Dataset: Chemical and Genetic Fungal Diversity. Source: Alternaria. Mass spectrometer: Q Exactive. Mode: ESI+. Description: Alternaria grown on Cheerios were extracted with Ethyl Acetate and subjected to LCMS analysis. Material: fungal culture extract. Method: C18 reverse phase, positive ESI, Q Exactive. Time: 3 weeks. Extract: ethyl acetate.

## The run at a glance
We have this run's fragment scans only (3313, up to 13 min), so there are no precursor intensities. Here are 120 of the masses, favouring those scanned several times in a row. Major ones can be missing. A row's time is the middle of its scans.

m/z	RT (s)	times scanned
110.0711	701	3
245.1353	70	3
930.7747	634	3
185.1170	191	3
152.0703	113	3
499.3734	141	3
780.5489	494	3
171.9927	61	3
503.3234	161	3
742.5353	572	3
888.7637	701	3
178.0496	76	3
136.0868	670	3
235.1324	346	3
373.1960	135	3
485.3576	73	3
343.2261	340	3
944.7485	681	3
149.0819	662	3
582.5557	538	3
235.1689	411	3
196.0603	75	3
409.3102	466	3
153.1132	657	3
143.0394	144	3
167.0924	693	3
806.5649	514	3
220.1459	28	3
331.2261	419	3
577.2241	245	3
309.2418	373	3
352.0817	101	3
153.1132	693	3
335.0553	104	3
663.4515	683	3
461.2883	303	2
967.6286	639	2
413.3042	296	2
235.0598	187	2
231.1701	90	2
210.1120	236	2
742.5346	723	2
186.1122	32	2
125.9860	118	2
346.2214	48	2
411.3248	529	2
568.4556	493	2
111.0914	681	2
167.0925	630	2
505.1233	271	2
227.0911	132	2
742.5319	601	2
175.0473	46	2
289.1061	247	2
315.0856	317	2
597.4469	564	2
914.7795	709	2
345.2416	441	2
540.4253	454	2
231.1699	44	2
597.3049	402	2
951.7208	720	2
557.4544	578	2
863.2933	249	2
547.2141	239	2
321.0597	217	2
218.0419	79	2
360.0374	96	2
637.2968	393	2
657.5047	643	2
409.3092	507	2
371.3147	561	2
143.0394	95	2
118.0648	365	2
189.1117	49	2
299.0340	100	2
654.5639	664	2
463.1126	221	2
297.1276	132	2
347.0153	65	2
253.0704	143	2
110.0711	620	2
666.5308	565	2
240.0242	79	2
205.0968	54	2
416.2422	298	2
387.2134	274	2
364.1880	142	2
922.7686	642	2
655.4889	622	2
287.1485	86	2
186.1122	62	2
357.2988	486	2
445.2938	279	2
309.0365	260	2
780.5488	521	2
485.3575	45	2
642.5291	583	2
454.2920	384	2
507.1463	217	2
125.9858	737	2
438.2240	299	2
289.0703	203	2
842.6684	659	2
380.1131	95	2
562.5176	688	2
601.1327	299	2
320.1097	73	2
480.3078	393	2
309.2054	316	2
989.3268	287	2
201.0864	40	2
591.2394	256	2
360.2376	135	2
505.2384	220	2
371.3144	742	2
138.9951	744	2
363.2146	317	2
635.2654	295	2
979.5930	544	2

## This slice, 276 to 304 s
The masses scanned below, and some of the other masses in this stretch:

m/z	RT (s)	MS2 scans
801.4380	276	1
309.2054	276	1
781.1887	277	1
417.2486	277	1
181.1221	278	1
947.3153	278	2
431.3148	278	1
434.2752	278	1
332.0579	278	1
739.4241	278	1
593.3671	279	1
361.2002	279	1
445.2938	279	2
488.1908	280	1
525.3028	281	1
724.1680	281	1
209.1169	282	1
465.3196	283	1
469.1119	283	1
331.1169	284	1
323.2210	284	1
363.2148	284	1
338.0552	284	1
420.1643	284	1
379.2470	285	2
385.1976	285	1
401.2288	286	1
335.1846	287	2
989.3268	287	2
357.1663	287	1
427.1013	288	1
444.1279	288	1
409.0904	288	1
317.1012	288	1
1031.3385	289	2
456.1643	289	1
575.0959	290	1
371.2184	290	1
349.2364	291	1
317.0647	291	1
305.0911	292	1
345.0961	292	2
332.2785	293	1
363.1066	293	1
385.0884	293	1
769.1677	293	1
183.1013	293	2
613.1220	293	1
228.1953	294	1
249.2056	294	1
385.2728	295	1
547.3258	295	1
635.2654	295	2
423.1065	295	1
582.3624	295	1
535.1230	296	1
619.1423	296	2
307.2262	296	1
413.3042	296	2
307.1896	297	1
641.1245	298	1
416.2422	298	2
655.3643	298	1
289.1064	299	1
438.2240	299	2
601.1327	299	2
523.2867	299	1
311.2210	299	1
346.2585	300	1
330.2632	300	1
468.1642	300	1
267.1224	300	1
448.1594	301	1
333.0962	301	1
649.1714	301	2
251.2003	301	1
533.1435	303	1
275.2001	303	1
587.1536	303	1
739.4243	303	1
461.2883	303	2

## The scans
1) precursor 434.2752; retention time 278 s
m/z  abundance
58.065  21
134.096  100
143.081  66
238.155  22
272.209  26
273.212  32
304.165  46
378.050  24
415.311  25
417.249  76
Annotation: C22H36N5O4+; most likely C22H32N4O4 as [M+NH4]+. No structure assigned.
Peaks: 58.065 C3H8N+ | 134.096 C9H12N+ | 143.081 C6H11N2O2+ | 238.155 C12H20N3O2+ (C10H16N2O2 lost) | 304.165 C16H22N3O3+ (C6H14N2O lost) | 417.249 C22H33N4O4+ (NH3 lost)

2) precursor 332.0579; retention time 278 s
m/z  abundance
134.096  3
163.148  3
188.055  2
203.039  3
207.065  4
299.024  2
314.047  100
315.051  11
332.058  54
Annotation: Formula only (level 4): C16H13NO5S, [M+H]+.
Peaks: 207.065 C11H11O4+ (C5H3NOS lost) | 314.047 C16H12NO4S+ (H2O lost) | 332.058 C16H14NO5S+ (precursor)

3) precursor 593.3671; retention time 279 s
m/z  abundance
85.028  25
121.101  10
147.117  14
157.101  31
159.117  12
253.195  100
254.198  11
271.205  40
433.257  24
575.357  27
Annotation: Composition C33H53O9+; not identified further.
Peaks: 85.028 C4H5O2+ | 147.117 C11H15+ | 157.101 C12H13+ | 159.117 C12H15+ | 253.195 C19H25+ | 271.205 C19H27O+ | 433.257 C25H37O6+ (C8H16O3 lost) | 575.357 C33H51O8+ (H2O lost)

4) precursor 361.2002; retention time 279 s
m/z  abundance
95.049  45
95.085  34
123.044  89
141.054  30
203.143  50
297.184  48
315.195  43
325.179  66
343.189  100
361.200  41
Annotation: Composition C21H29O5+; not identified further. Class: Prenol lipids.
Peaks: 95.049 C6H7O+ | 95.085 C7H11+ | 123.044 C7H7O2+ | 141.054 C7H9O3+ | 203.143 C14H19O+ (C7H10O4 lost) | 297.184 C20H25O2+ (CH2O2 + H2O lost) | 315.195 C20H27O3+ (CH2O2 lost) | 325.179 C21H25O3+ (2 H2O lost) | 343.189 C21H27O4+ (H2O lost) | 361.200 C21H29O5+ (precursor)

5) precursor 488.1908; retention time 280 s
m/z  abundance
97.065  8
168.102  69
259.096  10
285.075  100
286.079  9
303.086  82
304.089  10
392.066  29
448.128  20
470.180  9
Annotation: Tentative composition C25H30NO9+.
Peaks: 97.065 C6H9O+ | 168.102 C9H14NO2+ | 259.096 C15H15O4+ | 285.075 C16H13O5+ | 303.086 C16H15O6+ (C9H15NO3 lost) | 470.180 C25H28NO8+ (H2O lost)

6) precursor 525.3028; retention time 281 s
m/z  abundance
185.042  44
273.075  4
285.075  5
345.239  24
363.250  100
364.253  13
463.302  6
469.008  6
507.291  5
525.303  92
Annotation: C26H46NaO9+; most likely C26H46O9 as [M+Na]+. No structure assigned. Class: Prenol lipids.
Peaks: 185.042 C6H10NaO5+ | 345.239 C20H34NaO3+ (C6H12O6 lost) | 363.250 C20H36NaO4+ (C6H10O5 lost) | 463.302 C25H44NaO6+ (CH2O3 lost) | 507.291 C26H44NaO8+ (H2O lost) | 525.303 C26H46NaO9+ (precursor)

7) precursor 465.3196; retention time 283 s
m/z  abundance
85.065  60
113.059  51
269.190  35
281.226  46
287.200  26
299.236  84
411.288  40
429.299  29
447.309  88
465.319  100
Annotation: Composition C27H45O6+; not identified further. Class: Steroids and steroid derivatives.
Peaks: 85.065 C5H9O+ | 113.059 C6H9O2+ | 287.200 C19H27O2+ (C8H18O4 lost) | 299.236 C21H31O+ (C6H14O5 lost) | 411.288 C27H39O3+ (3 H2O lost) | 429.299 C27H41O4+ (2 H2O lost) | 447.309 C27H43O5+ (H2O lost) | 465.319 C27H45O6+ (precursor)

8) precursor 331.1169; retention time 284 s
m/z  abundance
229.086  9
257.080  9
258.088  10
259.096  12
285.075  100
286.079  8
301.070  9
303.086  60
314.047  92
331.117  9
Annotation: C18H19O6+; most likely C18H18O6 as [M+H]+. No structure assigned.
Peaks: 229.086 C14H13O3+ (C4H6O3 lost) | 257.080 C15H13O4+ (C3H6O2 lost) | 259.096 C15H15O4+ (C3H4O2 lost) | 285.075 C16H13O5+ (C2H6O lost) | 301.070 C16H13O6+ (C2H6 lost) | 303.086 C16H15O6+ (C2H4 lost) | 331.117 C18H19O6+ (precursor)

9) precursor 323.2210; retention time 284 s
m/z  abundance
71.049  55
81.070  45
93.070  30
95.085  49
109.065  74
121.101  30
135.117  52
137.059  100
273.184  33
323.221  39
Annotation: Composition C19H31O4+; not identified further.
Peaks: 71.049 C4H7O+ | 81.070 C6H9+ | 93.070 C7H9+ | 95.085 C7H11+ | 109.065 C7H9O+ | 135.117 C10H15+ (C9H16O4 lost) | 137.059 C8H9O2+ (C11H22O2 lost) | 273.184 C18H25O2+ | 323.221 C19H31O4+ (precursor)

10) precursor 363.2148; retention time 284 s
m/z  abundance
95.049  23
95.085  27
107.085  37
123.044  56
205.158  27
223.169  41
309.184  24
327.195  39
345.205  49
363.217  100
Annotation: Composition C21H31O5+; not identified further.
Peaks: 95.049 C6H7O+ | 95.085 C7H11+ | 107.085 C8H11+ | 123.044 C7H7O2+ | 205.158 C14H21O+ (C7H10O4 lost) | 223.169 C14H23O2+ (C7H8O3 lost) | 309.184 C21H25O2+ (3 H2O lost) | 327.195 C21H27O3+ (2 H2O lost) | 345.205 C21H29O4+ (H2O lost) | 363.217 C21H31O5+ (precursor)

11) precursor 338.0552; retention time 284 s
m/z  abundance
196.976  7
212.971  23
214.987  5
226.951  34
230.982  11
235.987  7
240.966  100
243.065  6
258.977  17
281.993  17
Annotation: Likely inorganic or metal-containing ion.

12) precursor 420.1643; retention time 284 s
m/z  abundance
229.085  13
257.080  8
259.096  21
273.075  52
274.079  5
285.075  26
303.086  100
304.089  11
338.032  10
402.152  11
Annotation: Composition C21H26NO8+; not identified further.
Peaks: 229.085 C14H13O3+ (C7H13NO5 lost) | 257.080 C15H13O4+ (C6H13NO4 lost) | 259.096 C15H15O4+ (C6H11NO4 lost) | 273.075 C15H13O5+ (C6H13NO3 lost) | 285.075 C16H13O5+ (C5H13NO3 lost) | 303.086 C16H15O6+ (C5H11NO2 lost)

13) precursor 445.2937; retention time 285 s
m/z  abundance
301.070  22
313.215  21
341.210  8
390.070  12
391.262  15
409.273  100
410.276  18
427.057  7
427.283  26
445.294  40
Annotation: Composition C27H41O5+; not identified further.
Peaks: 313.215 C21H29O2+ (C6H12O3 lost) | 341.210 C22H29O3+ (C5H12O2 lost) | 391.262 C27H35O2+ (3 H2O lost) | 409.273 C27H37O3+ (2 H2O lost) | 427.283 C27H39O4+ (H2O lost) | 445.294 C27H41O5+ (precursor)

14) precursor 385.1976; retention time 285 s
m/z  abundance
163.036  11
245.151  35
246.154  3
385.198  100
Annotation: C21H30NaO5+; most likely C21H30O5 as [M+Na]+. No structure assigned.
Chance of each structure for C21H30O5 [M+Na]+: Talarolutin A, CC1CC(=O)C2=C(O1)OC1(C)CCC3C(C)(C)C(O)CC(=O)C3(C)C1C2, p=0.06 | CC1CC(=O)C2=C(O1)OC1(C)CCC3(O)C(C)(C)CCC(=O)C3(C)C1C2, p=0.04 | none of these, p=0.90
Peaks: 163.036 C7H8NaO3+ | 245.151 C14H22NaO2+ (C7H8O3 lost) | 385.198 C21H30NaO5+ (precursor)

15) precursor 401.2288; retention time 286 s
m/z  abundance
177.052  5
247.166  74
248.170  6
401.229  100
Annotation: C22H34NaO5+; most likely C22H34O5 as [M+Na]+. No structure assigned. Class: Prenol lipids.
Chance of each structure for C22H34O5 [M+Na]+: Tricycloalternarene 7b, COC1CCC2=C(CC3C(C(C)CCC(O)C(C)(C)O)=CCC3(C)O2)C1=O, p=0.09 | Tricycloalternarene 7a, COC1CCC(=O)C2=C1OC1(C)CC=C(C(C)CCC(O)C(C)(C)O)C1C2, p=0.07 | none of these, p=0.84
Peaks: 177.052 C8H10NaO3+ | 247.166 C14H24NaO2+ (C8H10O3 lost) | 401.229 C22H34NaO5+ (precursor)

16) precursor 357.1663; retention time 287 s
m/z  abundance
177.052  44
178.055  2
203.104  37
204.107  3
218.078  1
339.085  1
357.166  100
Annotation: C19H26NaO5+; most likely C19H26O5 as [M+Na]+. No structure assigned.
Peaks: 177.052 C8H10NaO3+ (C11H16O2 lost) | 203.104 C11H16NaO2+ (C8H10O3 lost) | 357.166 C19H26NaO5+ (precursor)

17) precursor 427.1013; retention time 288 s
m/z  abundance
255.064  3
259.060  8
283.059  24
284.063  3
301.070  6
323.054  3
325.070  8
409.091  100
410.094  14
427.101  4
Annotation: Composition C22H19O9+; not identified further.
Peaks: 259.060 C14H11O5+ (C8H8O4 lost) | 283.059 C16H11O5+ (C6H8O4 lost) | 301.070 C16H13O6+ (C6H6O3 lost) | 325.070 C18H13O6+ (C4H6O3 lost) | 409.091 C22H17O8+ (H2O lost) | 427.101 C22H19O9+ (precursor)

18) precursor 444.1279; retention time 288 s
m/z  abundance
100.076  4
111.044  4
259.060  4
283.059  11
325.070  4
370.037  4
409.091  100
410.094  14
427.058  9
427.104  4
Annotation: C22H22NO9+; most likely C22H18O9 as [M+NH4]+. No structure assigned.
Peaks: 111.044 C6H7O2+ | 259.060 C14H11O5+ (C8H11NO4 lost) | 283.059 C16H11O5+ (C6H11NO4 lost) | 325.070 C18H13O6+ (C4H9NO3 lost) | 409.091 C22H17O8+ (H2O + NH3 lost)

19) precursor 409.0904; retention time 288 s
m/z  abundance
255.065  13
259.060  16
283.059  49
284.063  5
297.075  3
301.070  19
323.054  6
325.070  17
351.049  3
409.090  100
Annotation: Appears at about the same time as scan 18, and together they fit one molecule, C22H18O9, as [M+NH4]+ there and [M+H-H2O]+ here. So this ion is probably C22H17O8+.
Peaks: 255.065 C15H11O4+ (C7H6O4 lost) | 259.060 C14H11O5+ (C8H6O3 lost) | 283.059 C16H11O5+ (C6H6O3 lost) | 297.075 C17H13O5+ (C5H4O3 lost) | 301.070 C16H13O6+ (C6H4O2 lost) | 323.054 C18H11O6+ (C4H6O2 lost) | 325.070 C18H13O6+ (C4H4O2 lost) | 351.049 C19H11O7+ (C3H6O lost) | 409.090 C22H17O8+ (precursor)

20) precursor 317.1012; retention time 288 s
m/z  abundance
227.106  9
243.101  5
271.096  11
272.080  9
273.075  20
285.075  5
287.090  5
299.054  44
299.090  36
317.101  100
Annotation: C17H17O6+; most likely C17H16O6 as [M+H]+. No structure assigned.
Peaks: 227.106 C15H15O2+ (C2H2O4 lost) | 243.101 C15H15O3+ (C2H2O3 lost) | 271.096 C16H15O4+ (CH2O2 lost) | 273.075 C15H13O5+ (C2H4O lost) | 285.075 C16H13O5+ (CH4O lost) | 287.090 C16H15O5+ (CH2O lost) | 299.090 C17H15O5+ (H2O lost) | 317.101 C17H17O6+ (precursor)

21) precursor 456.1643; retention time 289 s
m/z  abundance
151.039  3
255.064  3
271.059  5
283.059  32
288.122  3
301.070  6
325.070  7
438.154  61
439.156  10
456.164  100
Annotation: C24H26NO8+; most likely C24H25NO8 as [M+H]+. No structure assigned.
Peaks: 151.039 C8H7O3+ | 255.064 C15H11O4+ | 271.059 C15H11O5+ (C9H15NO3 lost) | 283.059 C16H11O5+ (C8H15NO3 lost) | 288.122 C16H18NO4+ (C8H8O4 lost) | 301.070 C16H13O6+ (C8H13NO2 lost) | 325.070 C18H13O6+ (C6H13NO2 lost) | 438.154 C24H24NO7+ (H2O lost) | 456.164 C24H26NO8+ (precursor)

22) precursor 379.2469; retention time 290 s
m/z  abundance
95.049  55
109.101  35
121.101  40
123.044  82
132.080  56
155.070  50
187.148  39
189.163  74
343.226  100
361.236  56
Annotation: Appears at about the same time as scan 15, and together they fit one molecule, C22H34O5, as [M+Na]+ there and [M+H]+ here. So this ion is probably C22H35O5+.
Peaks: 95.049 C6H7O+ | 109.101 C8H13+ | 123.044 C7H7O2+ | 155.070 C8H11O3+ | 187.148 C14H19+ (C8H16O5 lost) | 189.163 C14H21+ (C8H14O5 lost) | 343.226 C22H31O3+ (2 H2O lost) | 361.236 C22H33O4+ (H2O lost)

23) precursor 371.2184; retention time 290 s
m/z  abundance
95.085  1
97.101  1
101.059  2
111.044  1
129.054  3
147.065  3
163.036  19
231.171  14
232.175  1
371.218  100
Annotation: C21H32NaO4+; most likely C21H32O4 as [M+Na]+. No structure assigned.
Peaks: 95.085 C7H11+ | 97.101 C7H13+ | 101.059 C5H9O2+ | 111.044 C6H7O2+ | 129.054 C6H9O3+ | 147.065 C6H11O4+ | 163.036 C7H8NaO3+ | 231.171 C14H24NaO+ (C7H8O3 lost) | 371.218 C21H32NaO4+ (precursor)

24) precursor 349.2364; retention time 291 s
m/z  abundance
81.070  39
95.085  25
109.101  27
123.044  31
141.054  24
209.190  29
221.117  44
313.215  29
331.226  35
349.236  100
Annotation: Appears at about the same time as scan 23, and together they fit one molecule, C21H32O4, as [M+Na]+ there and [M+H]+ here. The ion is then C21H33O4+.
Peaks: 81.070 C6H9+ | 95.085 C7H11+ | 109.101 C8H13+ | 123.044 C7H7O2+ | 141.054 C7H9O3+ | 209.190 C14H25O+ (C7H8O3 lost) | 221.117 C13H17O3+ (C8H16O lost) | 313.215 C21H29O2+ (2 H2O lost) | 331.226 C21H31O3+ (H2O lost) | 349.236 C21H33O4+ (precursor)

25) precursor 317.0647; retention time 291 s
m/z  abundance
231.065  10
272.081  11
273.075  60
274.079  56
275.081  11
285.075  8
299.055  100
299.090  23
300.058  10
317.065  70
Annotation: Composition C16H13O7+; not identified further.
Peaks: 231.065 C13H11O4+ (C3H2O3 lost) | 273.075 C15H13O5+ (CO2 lost) | 299.055 C16H11O6+ (H2O lost) | 317.065 C16H13O7+ (precursor)

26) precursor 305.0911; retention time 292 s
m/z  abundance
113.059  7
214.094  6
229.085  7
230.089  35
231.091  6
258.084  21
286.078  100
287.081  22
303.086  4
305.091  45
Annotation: Tentative composition C18H13N2O3+.

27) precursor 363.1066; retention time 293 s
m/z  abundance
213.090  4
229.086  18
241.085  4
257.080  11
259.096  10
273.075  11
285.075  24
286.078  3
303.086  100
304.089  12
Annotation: C18H19O8+; most likely C18H18O8 as [M+H]+. No structure assigned.
Chance of each structure for C18H18O8 [M+H]+: COc1cc(O)c(Oc2cc(C)cc(O)c2C(=O)O)c(COC(C)=O)c1 (in silico), p=0.09 | COc1cc(O)c(Oc2cc(C)cc(OC(C)=O)c2C(=O)O)c(CO)c1 (in silico), p=0.05 | none of these, p=0.86
Peaks: 229.086 C14H13O3+ (C4H6O5 lost) | 241.085 C15H13O3+ (C3H6O5 lost) | 257.080 C15H13O4+ (C3H6O4 lost) | 259.096 C15H15O4+ (C3H4O4 lost) | 273.075 C15H13O5+ (C3H6O3 lost) | 285.075 C16H13O5+ (C2H6O3 lost) | 303.086 C16H15O6+ (C2H4O2 lost)

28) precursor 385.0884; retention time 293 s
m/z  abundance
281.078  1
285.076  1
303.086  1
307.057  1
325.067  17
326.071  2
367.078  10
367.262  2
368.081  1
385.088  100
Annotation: Comes out with scan 27, and the two masses fit one molecule, C18H18O8, as [M+H]+ there and [M+Na]+ here. So this ion is probably C18H18NaO8+.
Chance of each structure for C18H18O8 [M+Na]+: COc1cc(O)c(Oc2cc(C)cc(O)c2C(=O)O)c(COC(C)=O)c1 (in silico), p=0.11 | none of these, p=0.89
Peaks: 281.078 C15H14NaO4+ (C3H4O4 lost) | 285.076 C16H13O5+ (C2H5NaO3 lost) | 303.086 C16H15O6+ (C2H3NaO2 lost) | 307.057 C16H12NaO5+ (C2H6O3 lost) | 325.067 C16H14NaO6+ (C2H4O2 lost) | 367.078 C18H16NaO7+ (H2O lost) | 385.088 C18H18NaO8+ (precursor)

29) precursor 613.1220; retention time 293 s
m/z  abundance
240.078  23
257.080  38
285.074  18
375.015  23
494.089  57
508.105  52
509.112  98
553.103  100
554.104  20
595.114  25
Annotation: Losses from the precursor: C2H4O2 to 553.103. Formula candidates: C21H24F3N4O14+ 0.33; C33H23F2N2O6S+ 0.33. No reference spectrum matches.

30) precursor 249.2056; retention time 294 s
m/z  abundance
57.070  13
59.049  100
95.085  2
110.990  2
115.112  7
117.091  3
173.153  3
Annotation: C13H29O4+; most likely C13H28O4 as [M+H]+. No structure assigned.
Chance of each structure for C13H28O4 [M+H]+: Tri(propylene glycol) butyl ether, CCCCOCC(C)OCC(C)OCC(C)O, p=0.11 | 2-[2-(2-butoxypropoxy)propoxy]propan-1-ol, CCCCOC(C)COC(C)COC(C)CO, p=0.04 | 3-[3-(3-butoxypropoxy)propoxy]propan-1-ol, CCCCOCCCOCCCOCCCO, p=0.03 | none of these, p=0.82
Peaks: 57.070 C4H9+ (C9H20O4 lost) | 59.049 C3H7O+ (C10H22O3 lost) | 115.112 C7H15O+ (C6H14O3 lost)

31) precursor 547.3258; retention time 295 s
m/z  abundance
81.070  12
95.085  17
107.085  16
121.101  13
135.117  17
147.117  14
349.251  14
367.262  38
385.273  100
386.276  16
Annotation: C31H47O8+; most likely C31H46O8 as [M+H]+. No structure assigned.
Peaks: 81.070 C6H9+ | 95.085 C7H11+ | 107.085 C8H11+ | 135.117 C10H15+ | 147.117 C11H15+ | 349.251 C25H33O+ (C6H14O7 lost) | 367.262 C25H35O2+ (C6H12O6 lost) | 385.273 C25H37O3+ (C6H10O5 lost)

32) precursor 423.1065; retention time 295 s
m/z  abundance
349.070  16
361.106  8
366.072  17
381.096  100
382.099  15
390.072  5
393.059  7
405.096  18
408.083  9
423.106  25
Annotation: Composition C23H19O8+; not identified further.
Peaks: 349.070 C20H13O6+ (C3H6O2 lost) | 361.106 C22H17O5+ (CH2O3 lost) | 366.072 C20H14O7+• | 381.096 C21H17O7+ (C2H2O lost) | 393.059 C21H13O8+ (C2H6 lost) | 405.096 C23H17O7+ (H2O lost) | 423.106 C23H19O8+ (precursor)

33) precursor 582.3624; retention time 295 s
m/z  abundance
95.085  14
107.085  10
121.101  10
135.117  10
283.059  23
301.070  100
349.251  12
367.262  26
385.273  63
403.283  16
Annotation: C31H52NO9+; most likely C31H48O9 as [M+NH4]+. No structure assigned.
Peaks: 95.085 C7H11+ | 107.085 C8H11+ | 135.117 C10H15+ | 283.059 C16H11O5+ | 301.070 C16H13O6+ | 385.273 C25H37O3+ (C6H15NO6 lost) | 403.283 C25H39O4+ (C6H13NO5 lost)

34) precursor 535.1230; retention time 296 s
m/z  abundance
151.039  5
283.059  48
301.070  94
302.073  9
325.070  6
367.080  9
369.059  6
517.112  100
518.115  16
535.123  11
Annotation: Composition C28H23O11+; not identified further.
Peaks: 151.039 C8H7O3+ | 283.059 C16H11O5+ | 301.070 C16H13O6+ | 325.070 C18H13O6+ | 367.080 C20H15O7+ (C8H8O4 lost) | 369.059 C19H13O8+ (C9H10O3 lost) | 517.112 C28H21O10+ (H2O lost) | 535.123 C28H23O11+ (precursor)

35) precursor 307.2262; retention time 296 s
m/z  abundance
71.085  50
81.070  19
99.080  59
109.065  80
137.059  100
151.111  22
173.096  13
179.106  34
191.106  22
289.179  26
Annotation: Tentatively the lipid FA 18:4;O methyl ester (C19H30O3, [M+H]+).
Peaks: 71.085 C5H11+ | 81.070 C6H9+ | 99.080 C6H11O+ | 109.065 C7H9O+ (C12H22O2 lost) | 137.059 C8H9O2+ (C11H22O lost) | 151.111 C10H15O+ (C9H16O2 lost) | 179.106 C11H15O2+ (C8H16O lost) | 191.106 C12H15O2+ (C7H16O lost)

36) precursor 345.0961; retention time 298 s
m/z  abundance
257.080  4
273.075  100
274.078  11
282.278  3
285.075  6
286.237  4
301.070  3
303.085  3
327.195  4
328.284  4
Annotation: C18H17O7+; most likely C18H16O7 as [M+H]+. No structure assigned.
Peaks: 257.080 C15H13O4+ (C3H4O3 lost) | 273.075 C15H13O5+ (C3H4O2 lost) | 285.075 C16H13O5+ (C2H4O2 lost)

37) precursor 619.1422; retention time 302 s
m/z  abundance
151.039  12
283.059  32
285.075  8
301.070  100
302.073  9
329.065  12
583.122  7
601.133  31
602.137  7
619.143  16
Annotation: Losses from the precursor: H2O to 601.133. Formula candidates: C32H32BrN2O6+ 0.13. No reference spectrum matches.

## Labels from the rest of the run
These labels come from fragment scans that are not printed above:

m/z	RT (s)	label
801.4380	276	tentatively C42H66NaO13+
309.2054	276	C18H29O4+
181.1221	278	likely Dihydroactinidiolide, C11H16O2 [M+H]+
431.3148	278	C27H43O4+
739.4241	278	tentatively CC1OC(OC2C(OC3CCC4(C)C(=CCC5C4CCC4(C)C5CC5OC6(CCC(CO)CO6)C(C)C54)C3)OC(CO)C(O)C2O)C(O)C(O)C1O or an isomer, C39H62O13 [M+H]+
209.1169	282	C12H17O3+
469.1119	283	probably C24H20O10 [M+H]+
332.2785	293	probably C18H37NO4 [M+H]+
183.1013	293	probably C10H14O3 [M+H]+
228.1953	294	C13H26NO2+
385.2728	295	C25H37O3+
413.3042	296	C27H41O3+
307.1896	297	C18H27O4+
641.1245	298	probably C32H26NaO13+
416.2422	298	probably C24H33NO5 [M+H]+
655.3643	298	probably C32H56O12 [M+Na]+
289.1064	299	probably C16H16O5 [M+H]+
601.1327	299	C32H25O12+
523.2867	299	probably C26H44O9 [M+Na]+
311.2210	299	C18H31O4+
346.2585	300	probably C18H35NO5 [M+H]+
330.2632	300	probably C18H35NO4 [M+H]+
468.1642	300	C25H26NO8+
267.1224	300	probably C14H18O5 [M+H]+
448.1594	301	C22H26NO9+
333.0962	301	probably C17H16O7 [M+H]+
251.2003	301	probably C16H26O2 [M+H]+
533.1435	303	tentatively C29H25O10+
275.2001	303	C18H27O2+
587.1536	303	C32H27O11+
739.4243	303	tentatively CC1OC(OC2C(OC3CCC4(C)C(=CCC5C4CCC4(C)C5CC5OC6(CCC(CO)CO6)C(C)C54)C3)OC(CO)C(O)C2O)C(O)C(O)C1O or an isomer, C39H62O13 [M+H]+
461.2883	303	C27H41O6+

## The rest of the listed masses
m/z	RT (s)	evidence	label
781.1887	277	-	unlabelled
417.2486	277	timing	probably [M+H]+ of the molecule that gives 434.2752 (C22H32N4O4)
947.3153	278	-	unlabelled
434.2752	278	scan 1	probably C22H32N4O4 [M+NH4]+
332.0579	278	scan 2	probably C16H13NO5S [M+H]+
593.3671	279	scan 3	C33H53O9+
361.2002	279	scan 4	C21H29O5+
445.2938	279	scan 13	C27H41O5+
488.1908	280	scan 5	tentatively C25H30NO9+
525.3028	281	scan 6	probably C26H46O9 [M+Na]+
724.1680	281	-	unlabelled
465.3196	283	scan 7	C27H45O6+
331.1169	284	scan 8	probably C18H18O6 [M+H]+
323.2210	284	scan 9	C19H31O4+
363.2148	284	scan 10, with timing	probably [M+H]+ of the molecule that gives 385.1976 (C21H30O5)
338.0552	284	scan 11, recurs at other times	probably an inorganic or metal-containing ion (perhaps background, or a peak's tail)
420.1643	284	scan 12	C21H26NO8+
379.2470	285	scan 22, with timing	probably [M+H]+ of the molecule that gives 401.2288 (C22H34O5)
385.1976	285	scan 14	probably C21H30O5 [M+Na]+
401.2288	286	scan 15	probably C22H34O5 [M+Na]+
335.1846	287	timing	probably [M+H]+ of the molecule that gives 357.1663 (C19H26O5)
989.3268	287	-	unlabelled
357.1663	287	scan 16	probably C19H26O5 [M+Na]+
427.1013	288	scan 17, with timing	probably [M+H]+ of the molecule that gives 444.1279 (C22H18O9)
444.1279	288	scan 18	probably C22H18O9 [M+NH4]+
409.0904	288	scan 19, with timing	probably [M+H-H2O]+ of the molecule that gives 444.1279 (C22H18O9)
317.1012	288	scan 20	probably C17H16O6 [M+H]+
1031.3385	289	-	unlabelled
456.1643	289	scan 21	probably C24H25NO8 [M+H]+
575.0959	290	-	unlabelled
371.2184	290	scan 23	probably C21H32O4 [M+Na]+
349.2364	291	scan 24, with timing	probably [M+H]+ of the molecule that gives 371.2184 (C21H32O4)
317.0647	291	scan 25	C16H13O7+
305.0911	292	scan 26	tentatively C18H13N2O3+
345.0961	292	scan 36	probably C18H16O7 [M+H]+
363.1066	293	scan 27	probably C18H18O8 [M+H]+
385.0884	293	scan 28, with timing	probably [M+Na]+ of the molecule that gives 363.1066 (C18H18O8)
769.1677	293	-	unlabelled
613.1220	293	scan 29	unlabelled
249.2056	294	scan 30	probably C13H28O4 [M+H]+
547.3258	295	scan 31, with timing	probably [M+H-H2O]+ of the molecule that gives 582.3624 (C31H48O9)
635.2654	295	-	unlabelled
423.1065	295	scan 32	C23H19O8+
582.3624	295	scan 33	probably C31H48O9 [M+NH4]+
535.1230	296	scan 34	C28H23O11+
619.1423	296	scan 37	unlabelled
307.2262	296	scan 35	tentatively FA 18:4;O methyl ester, C19H30O3 [M+H]+
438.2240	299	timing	probably [M+Na]+ of the molecule that gives 416.2422 (C24H33NO5)
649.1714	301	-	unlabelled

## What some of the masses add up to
- At 278 s, 2 masses probably come from one molecule, C22H32N4O4: 434.2752 [M+NH4]+ and 417.2486 [M+H]+.
- At 285 s, 2 masses probably come from one molecule, C21H30O5: 385.1976 [M+Na]+ and 363.2148 [M+H]+.
- At 286 s, 2 masses probably come from one molecule, C22H34O5: 401.2288 [M+Na]+ and 379.2470 [M+H]+.
- At 287 s, 2 masses probably come from one molecule, C19H26O5: 357.1663 [M+Na]+ and 335.1846 [M+H]+.
- At 288 s, 3 masses probably come from one molecule, C22H18O9: 444.1279 [M+NH4]+, 427.1013 [M+H]+ and 409.0904 [M+H-H2O]+.
- At 290 s, 2 masses probably come from one molecule, C21H32O4: 371.2184 [M+Na]+ and 349.2364 [M+H]+.
- At 293 s, 2 masses probably come from one molecule, C18H18O8: 363.1066 [M+H]+ and 385.0884 [M+Na]+.
- At 295 s, 2 masses probably come from one molecule, C31H48O9: 582.3624 [M+NH4]+ and 547.3258 [M+H-H2O]+.
- At 298 s, 2 masses probably come from one molecule, C24H33NO5: 416.2422 [M+H]+ and 438.2240 [M+Na]+.